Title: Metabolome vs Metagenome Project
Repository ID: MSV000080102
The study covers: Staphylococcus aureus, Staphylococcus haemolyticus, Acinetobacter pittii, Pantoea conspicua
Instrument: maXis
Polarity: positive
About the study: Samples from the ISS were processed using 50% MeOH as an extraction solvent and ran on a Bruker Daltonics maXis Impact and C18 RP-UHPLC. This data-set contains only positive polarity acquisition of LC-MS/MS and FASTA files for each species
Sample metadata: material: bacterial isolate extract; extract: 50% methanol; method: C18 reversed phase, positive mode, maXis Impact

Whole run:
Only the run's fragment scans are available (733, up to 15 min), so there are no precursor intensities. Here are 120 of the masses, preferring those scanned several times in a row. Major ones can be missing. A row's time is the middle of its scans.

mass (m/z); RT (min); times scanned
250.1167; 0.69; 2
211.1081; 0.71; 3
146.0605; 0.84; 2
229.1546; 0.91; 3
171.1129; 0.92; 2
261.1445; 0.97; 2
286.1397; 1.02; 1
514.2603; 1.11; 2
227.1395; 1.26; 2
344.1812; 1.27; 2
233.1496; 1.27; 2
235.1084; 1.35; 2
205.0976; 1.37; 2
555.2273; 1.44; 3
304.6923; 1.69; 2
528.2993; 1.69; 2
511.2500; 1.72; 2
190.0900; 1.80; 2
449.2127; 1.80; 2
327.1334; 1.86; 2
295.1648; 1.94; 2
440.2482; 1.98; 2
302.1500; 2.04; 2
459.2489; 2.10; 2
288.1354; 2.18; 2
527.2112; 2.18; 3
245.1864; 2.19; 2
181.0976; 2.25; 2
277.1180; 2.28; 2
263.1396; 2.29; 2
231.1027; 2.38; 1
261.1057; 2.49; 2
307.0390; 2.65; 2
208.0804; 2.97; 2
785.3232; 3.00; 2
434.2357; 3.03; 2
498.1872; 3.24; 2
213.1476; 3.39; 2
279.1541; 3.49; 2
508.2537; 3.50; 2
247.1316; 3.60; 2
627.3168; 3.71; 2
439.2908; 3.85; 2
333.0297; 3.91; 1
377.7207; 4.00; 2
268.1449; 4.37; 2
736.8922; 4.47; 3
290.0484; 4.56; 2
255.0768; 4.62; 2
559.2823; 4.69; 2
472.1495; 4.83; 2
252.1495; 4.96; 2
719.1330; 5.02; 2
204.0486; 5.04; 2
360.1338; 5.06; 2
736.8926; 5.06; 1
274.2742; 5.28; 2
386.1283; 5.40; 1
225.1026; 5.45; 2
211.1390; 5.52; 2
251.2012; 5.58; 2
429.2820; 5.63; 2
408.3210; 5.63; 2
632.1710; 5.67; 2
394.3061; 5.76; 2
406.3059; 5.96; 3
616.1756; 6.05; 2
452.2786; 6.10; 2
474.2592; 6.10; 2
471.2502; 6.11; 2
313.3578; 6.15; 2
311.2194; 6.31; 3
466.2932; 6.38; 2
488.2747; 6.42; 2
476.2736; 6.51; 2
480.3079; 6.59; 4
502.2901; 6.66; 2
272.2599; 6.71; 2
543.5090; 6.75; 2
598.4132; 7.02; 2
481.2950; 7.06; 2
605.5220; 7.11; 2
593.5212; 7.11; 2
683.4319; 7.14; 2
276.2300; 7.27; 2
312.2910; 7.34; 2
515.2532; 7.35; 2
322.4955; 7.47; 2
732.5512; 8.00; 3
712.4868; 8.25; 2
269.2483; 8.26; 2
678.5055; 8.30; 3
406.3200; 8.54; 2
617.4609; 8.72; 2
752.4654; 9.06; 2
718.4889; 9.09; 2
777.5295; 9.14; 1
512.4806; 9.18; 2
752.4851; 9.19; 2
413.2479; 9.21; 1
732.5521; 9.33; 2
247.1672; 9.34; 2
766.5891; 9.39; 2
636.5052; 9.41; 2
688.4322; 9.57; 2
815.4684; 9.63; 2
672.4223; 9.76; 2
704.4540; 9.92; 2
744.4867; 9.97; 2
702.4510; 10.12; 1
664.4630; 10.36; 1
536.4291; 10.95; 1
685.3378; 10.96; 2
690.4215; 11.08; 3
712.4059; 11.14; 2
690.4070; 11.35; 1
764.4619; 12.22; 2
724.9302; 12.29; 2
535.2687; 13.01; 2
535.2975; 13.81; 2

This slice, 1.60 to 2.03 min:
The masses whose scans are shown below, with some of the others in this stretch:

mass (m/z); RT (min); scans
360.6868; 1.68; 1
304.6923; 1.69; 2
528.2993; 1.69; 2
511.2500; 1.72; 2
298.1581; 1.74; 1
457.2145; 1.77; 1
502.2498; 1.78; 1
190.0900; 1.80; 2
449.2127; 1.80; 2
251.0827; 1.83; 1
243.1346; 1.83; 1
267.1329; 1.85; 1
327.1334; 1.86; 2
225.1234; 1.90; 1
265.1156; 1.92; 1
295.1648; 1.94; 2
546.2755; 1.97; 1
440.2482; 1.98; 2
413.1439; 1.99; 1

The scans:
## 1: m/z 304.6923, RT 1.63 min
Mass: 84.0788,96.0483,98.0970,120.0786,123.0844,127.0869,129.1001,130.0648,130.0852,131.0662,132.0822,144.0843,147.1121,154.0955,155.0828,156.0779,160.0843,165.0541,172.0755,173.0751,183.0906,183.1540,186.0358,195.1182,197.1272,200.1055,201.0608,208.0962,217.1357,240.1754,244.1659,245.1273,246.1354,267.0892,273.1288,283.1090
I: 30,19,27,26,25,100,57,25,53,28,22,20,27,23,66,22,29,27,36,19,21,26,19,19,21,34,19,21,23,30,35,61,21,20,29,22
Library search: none. Formula: undetermined. Fragments with one fitting formula: 98.0970 C6H12N+.

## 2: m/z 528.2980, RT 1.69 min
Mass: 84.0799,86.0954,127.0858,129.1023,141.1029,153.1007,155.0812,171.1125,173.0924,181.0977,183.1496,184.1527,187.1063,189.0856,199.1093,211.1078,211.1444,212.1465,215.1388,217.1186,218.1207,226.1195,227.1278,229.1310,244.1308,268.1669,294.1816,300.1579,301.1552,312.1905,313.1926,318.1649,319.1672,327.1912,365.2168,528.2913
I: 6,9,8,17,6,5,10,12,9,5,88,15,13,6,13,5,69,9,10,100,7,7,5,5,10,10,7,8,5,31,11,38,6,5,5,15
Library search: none. Formula: undetermined. Fragments with one fitting formula: 141.1029 C7H13N2O+, 129.1023 C6H13N2O+, 86.0954 C5H12N+, 84.0799 C5H10N+.

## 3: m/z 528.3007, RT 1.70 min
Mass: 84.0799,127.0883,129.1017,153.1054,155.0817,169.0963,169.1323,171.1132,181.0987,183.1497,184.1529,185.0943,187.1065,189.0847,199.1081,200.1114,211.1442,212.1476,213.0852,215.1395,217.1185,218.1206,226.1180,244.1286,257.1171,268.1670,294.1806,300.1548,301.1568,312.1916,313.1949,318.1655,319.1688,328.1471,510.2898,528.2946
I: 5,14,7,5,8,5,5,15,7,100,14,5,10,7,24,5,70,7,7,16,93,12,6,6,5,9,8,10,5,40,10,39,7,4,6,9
C24H42N5O8+; most likely C24H41N5O8 as [M+H]+. No structure assigned. (p = 0.96).
Possible structures for C24H41N5O8 [M+H]+ (probability): CC(C)CC(NC(=O)C1CCCN1)C(=O)NC(C(=O)N1CCCC1C(=O)NC(C(=O)O)C(C)O)C(C)O (in silico), p=0.13; CCC(C)C(NC(=O)C1CCCN1)C(=O)NC(C(=O)N1CCCC1C(=O)NC(C(=O)O)C(C)O)C(C)O (in silico), p=0.05; something else, p=0.82
Fragment ions: 84.0799 C5H10N+; 129.1017 C6H13N2O+; 155.0817 C7H11N2O2+; 169.0963 C8H13N2O2+; 171.1132 C8H15N2O2+; 183.1497 C10H19N2O+; 199.1081 C9H15N2O3+; 211.1442 C11H19N2O2+; 215.1395 C10H19N2O3+; 217.1185 C9H17N2O4+; 226.1180 C10H16N3O3+; 244.1286 C10H18N3O4+; 257.1171 C16H17O3+; 294.1806 C15H24N3O3+; 300.1548 C13H22N3O5+; 312.1916 C15H26N3O4+; 318.1655 C13H24N3O6+; 328.1471 C9H22N5O8+; 510.2898 C24H40N5O7+ (H2O lost)

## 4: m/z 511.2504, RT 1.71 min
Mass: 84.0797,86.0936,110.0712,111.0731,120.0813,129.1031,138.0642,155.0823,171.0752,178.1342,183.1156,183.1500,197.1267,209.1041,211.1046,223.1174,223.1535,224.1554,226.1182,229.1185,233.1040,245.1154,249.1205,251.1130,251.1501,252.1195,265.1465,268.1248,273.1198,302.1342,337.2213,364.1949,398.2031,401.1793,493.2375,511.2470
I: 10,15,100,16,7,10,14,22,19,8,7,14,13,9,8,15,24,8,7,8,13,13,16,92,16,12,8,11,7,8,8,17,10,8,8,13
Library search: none. Formula: undetermined. Fragments with one fitting formula: 120.0813 C8H10N+, 84.0797 C5H10N+.

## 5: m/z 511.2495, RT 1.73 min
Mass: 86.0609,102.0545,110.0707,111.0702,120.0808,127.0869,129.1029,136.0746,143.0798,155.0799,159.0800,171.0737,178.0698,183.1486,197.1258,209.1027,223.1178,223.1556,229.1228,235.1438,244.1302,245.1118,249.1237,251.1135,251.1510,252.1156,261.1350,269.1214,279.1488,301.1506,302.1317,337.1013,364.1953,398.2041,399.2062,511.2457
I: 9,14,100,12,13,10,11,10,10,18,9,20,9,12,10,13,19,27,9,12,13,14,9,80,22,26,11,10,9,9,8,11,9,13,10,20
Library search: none. Formula: undetermined. Fragments with one fitting formula: 129.1029 C6H13N2O+, 127.0869 C6H11N2O+, 120.0808 C8H10N+, 110.0707 C5H8N3+, 102.0545 C4H8NO2+, 86.0609 C4H8NO+.

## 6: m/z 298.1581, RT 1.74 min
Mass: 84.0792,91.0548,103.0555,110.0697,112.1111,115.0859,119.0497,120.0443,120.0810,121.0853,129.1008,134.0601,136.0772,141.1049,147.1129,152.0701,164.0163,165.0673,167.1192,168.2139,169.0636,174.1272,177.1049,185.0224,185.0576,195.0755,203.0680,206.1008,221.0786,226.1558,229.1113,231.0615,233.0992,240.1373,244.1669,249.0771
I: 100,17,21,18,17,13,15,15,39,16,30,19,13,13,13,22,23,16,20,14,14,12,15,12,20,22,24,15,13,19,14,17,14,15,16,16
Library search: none. Formula: undetermined. Fragments with one fitting formula: 174.1272 C12H16N+, 120.0810 C8H10N+, 115.0859 C5H11N2O+, 112.1111 C7H14N+, 91.0548 C7H7+.

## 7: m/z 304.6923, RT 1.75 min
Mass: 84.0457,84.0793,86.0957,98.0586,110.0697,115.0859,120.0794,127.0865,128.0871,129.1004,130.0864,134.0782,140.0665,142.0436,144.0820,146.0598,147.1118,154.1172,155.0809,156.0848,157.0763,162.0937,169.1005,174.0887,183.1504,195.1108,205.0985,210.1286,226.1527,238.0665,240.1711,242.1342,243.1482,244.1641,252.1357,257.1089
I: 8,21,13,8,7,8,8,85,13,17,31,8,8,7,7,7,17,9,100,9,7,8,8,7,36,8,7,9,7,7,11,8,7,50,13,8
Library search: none. Formula: undetermined. Fragments with one fitting formula: 86.0957 C5H12N+.

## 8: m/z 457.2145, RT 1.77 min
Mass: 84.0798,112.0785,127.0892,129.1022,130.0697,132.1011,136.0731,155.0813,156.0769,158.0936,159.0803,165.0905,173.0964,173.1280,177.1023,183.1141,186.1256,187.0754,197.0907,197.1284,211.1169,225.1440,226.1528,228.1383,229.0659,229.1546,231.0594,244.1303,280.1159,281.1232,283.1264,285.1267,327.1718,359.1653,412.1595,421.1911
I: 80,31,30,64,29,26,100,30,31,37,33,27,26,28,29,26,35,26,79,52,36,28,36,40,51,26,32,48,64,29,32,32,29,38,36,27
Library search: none. Formula: undetermined. Neutral losses: 2 H2O to 421.1911. Fragments with one fitting formula: 84.0798 C5H10N+.

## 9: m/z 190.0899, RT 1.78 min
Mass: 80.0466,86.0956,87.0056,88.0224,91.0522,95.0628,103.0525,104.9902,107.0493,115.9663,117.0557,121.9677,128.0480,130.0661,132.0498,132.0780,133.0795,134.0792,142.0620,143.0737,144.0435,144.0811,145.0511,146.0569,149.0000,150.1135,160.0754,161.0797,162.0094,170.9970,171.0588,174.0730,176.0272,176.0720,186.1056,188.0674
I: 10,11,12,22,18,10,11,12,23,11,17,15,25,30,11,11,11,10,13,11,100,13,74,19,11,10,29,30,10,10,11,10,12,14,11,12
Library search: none. Formula: undetermined. Fragments with one fitting formula: 86.0956 C5H12N+.

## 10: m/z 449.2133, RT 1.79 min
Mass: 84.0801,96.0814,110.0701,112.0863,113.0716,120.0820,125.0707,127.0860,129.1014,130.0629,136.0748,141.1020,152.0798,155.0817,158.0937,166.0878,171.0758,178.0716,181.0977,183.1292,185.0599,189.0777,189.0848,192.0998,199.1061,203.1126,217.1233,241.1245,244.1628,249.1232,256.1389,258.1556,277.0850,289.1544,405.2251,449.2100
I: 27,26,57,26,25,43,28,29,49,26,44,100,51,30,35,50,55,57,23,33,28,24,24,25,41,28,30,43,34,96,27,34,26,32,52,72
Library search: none. Formula: undetermined. Fragments with one fitting formula: 171.0758 C7H11N2O3+, 113.0716 C5H9N2O+, 112.0863 C5H10N3+, 96.0814 C6H10N+, 84.0801 C5H10N+.

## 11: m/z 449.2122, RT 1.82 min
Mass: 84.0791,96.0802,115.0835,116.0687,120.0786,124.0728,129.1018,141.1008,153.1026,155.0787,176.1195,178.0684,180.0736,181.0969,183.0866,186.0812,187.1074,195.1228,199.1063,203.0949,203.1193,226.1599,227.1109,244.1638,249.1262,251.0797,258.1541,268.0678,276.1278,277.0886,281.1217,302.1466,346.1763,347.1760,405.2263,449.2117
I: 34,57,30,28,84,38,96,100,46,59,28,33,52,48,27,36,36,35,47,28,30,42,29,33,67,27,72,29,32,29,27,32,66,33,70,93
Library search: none. Formula: undetermined. Fragments with one fitting formula: 153.1026 C8H13N2O+, 96.0802 C6H10N+.

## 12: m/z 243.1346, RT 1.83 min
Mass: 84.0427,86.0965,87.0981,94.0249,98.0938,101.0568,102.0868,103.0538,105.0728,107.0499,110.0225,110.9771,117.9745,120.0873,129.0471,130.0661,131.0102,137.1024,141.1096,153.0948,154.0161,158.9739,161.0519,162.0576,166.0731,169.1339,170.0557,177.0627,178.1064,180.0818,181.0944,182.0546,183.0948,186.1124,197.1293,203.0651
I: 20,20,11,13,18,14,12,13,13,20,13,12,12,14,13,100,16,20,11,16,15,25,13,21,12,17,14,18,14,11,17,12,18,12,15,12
Tentative composition C11H19N2O4+. A better scan would help confirm this. Some main peaks are unassigned, so the spectrum may be mixed.

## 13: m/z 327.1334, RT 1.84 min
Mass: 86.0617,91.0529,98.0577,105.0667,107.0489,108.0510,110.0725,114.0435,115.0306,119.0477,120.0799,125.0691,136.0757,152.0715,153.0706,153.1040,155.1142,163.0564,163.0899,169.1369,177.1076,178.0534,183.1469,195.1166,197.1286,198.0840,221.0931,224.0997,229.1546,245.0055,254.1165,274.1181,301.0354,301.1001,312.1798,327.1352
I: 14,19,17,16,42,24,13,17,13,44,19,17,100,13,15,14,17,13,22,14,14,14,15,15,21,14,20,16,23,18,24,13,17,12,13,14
C18H19N2O4+; most likely C18H18N2O4 as [M+H]+. No structure assigned.

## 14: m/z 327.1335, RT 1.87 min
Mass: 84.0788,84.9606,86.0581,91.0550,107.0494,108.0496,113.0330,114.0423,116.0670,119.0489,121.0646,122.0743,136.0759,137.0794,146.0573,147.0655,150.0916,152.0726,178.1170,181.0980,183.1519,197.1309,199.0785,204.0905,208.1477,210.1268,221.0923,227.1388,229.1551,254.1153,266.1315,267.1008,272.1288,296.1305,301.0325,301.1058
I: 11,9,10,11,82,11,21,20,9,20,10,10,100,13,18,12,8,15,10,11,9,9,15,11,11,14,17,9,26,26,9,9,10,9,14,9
C18H19N2O4+; most likely C18H18N2O4 as [M+H]+. No structure assigned. (p = 0.89). Class: Carboxylic acids and derivatives.
Possible structures for C18H18N2O4 [M+H]+ (probability): O=C1NC(Cc2ccc(O)cc2)C(=O)NC1Cc1ccc(O)cc1, p=0.49; something else, p=0.51
Fragment ions: 91.0550 C7H7+; 107.0494 C7H7O+; 119.0489 C8H7O+; 121.0646 C8H9O+; 136.0759 C8H10NO+ (C10H9NO3 lost); 147.0655 C6H11O4+ (C12H8N2 lost); 150.0916 C9H12NO+ (C9H7NO3 lost); 181.0980 C9H13N2O2+ (C9H6O2 lost); 210.1268 C15H16N+ (C3H3NO4 lost); 221.0923 C11H13N2O3+ (C7H6O lost); 267.1008 C17H15O3+ (CH4N2O lost); 272.1288 C16H18NO3+ (C2HNO lost)

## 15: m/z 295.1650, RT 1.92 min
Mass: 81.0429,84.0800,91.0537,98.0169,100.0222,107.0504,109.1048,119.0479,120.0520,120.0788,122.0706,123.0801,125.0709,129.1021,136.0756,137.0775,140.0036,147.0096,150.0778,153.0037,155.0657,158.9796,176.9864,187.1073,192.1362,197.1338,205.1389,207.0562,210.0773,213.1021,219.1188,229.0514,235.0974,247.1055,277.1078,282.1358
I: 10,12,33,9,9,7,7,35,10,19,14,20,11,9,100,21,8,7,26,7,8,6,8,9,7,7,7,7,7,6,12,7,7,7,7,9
Tentatively H-Tyr-Ile-OH, CCC(C)C(NC(=O)C(N)Cc1ccc(O)cc1)C(=O)O or a related isomer (C15H22N2O4, [M+H]+). (p = 0.58).
Fragment ions: 84.0800 C5H10N+; 91.0537 C7H7+; 123.0801 C8H11O+ (C7H12N2O3 lost); 125.0709 C6H9N2O+ (C9H14O3 lost); 129.1021 C6H13N2O+ (C9H10O3 lost); 136.0756 C8H10NO+ (C7H13NO3 lost); 150.0778 C8H10N2O+•; 187.1073 C8H15N2O3+ (C7H8O lost); 213.1021 C13H13N2O+; 235.0974 C13H15O4+ (C2H8N2 lost)

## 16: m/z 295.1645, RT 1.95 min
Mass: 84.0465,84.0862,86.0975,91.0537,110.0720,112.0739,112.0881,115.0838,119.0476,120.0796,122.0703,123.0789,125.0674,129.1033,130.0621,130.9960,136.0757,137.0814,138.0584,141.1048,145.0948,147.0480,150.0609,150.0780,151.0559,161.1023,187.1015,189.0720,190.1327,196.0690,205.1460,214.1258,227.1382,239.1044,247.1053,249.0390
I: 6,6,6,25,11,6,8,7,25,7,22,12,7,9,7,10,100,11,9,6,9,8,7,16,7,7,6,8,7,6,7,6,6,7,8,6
Tentatively Ile-Tyr, CCC(C)C(N)C(=O)NC(Cc1ccc(O)cc1)C(=O)O or a related isomer (C15H22N2O4, [M+H]+). (p = 0.58).
Fragment ions: 91.0537 C7H7+; 136.0757 C8H10NO+ (C7H13NO3 lost); 150.0780 C8H10N2O+•; 227.1382 C11H19N2O3+ (C4H4O lost)

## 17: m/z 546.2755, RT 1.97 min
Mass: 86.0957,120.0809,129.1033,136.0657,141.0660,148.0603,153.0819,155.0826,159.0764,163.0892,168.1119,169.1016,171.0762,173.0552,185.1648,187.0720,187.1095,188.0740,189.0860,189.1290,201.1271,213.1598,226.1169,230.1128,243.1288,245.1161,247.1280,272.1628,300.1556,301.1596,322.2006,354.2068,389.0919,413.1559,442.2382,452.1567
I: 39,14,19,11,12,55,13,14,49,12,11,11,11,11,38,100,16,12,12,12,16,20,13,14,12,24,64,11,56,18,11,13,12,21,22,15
Tentative composition C23H40N5O10+. A better scan would help confirm this. (p = 0.50).
Fragment ions: 86.0957 C5H12N+; 120.0809 C8H10N+; 141.0660 C6H9N2O2+; 148.0603 C5H10NO4+; 159.0764 C6H11N2O3+; 168.1119 C8H14N3O+; 169.1016 C13H13+; 171.0762 C7H11N2O3+; 173.0552 C6H9N2O4+; 185.1648 C10H21N2O+; 187.0720 C7H11N2O4+; 187.1095 C11H13N3+•; 189.0860 C7H13N2O4+; 201.1271 C14H17O+; 213.1598 C11H21N2O2+; 226.1169 C10H16N3O3+; 230.1128 C9H16N3O4+; 243.1288 C6H19N4O6+; 245.1161 C15H17O3+; 247.1280 C10H19N2O5+; 300.1556 C13H22N3O5+; 322.2006 C18H28NO4+; 389.0919 C13H17N4O10+ (C10H23N lost); 413.1559 C18H25N2O9+ (C5H15N3O lost); 442.2382 C17H36N3O10+ (C6H4N2 lost)

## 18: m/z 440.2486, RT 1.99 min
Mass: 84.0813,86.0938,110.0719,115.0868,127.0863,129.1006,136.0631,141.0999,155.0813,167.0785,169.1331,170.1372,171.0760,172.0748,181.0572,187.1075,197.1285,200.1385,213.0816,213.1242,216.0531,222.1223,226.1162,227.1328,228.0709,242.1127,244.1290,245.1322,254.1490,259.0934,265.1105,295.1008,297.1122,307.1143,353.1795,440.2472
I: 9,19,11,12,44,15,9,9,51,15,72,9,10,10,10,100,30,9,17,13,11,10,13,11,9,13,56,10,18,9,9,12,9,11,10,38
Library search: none. Formula: undetermined. Fragments with one fitting formula: 171.0760 C7H11N2O3+, 115.0868 C5H11N2O+, 84.0813 C5H10N+.

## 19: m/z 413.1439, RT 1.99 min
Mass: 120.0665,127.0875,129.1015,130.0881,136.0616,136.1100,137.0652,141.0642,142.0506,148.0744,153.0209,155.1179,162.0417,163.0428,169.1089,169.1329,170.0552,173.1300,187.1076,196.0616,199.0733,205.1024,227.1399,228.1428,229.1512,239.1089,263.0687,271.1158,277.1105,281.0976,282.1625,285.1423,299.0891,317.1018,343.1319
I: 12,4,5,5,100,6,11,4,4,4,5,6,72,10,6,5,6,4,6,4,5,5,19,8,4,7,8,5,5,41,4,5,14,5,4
[M+H]+ of C15H20N6O8; best candidate, uncertain: N6-Threonylcarbamoyladenosine, CC(O)C(NC(=O)Nc1ncnc2c1ncn2C1OC(CO)C(O)C1O)C(=O)O. (p = 0.52).
Possible structures for C15H20N6O8 [M+H]+ (probability): N6-Threonylcarbamoyladenosine, CC(O)C(NC(=O)Nc1ncnc2c1ncn2C1OC(CO)C(O)C1O)C(=O)O, p=0.52; something else, p=0.48
Fragment ions: 129.1015 C6H13N2O+; 136.0616 C5H6N5+; 142.0506 C6H8NO3+; 155.1179 C8H15N2O+; 162.0417 C6H4N5O+; 169.1089 C7H13N4O+; 169.1329 C9H17N2O+; 170.0552 C6H8N3O3+; 187.1076 C8H15N2O3+; 196.0616 C10H6N5+; 199.0733 C9H7N6+; 227.1399 C11H19N2O3+ (C4H2N4O5 lost); 263.0687 C13H7N6O+; 299.0891 C13H11N6O3+

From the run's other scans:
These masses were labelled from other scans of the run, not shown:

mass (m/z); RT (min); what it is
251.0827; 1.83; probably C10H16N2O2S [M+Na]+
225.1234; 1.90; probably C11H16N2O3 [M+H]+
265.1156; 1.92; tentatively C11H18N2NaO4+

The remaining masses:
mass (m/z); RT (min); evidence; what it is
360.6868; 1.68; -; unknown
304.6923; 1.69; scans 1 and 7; unknown
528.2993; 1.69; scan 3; probably C24H41N5O8 [M+H]+
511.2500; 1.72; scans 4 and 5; unknown
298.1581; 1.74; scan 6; unknown
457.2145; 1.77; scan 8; unknown
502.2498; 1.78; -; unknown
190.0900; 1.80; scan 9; unknown
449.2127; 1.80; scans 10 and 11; unknown
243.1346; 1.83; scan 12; tentatively C11H19N2O4+ (the spectrum may be mixed)
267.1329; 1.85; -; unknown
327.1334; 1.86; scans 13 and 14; probably C18H18N2O4 [M+H]+
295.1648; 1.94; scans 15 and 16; tentatively H-Tyr-Ile-OH or an isomer, C15H22N2O4 [M+H]+
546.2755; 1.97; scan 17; tentatively C23H40N5O10+
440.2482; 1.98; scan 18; unknown
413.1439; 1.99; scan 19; tentatively N6-Threonylcarbamoyladenosine, C15H20N6O8 [M+H]+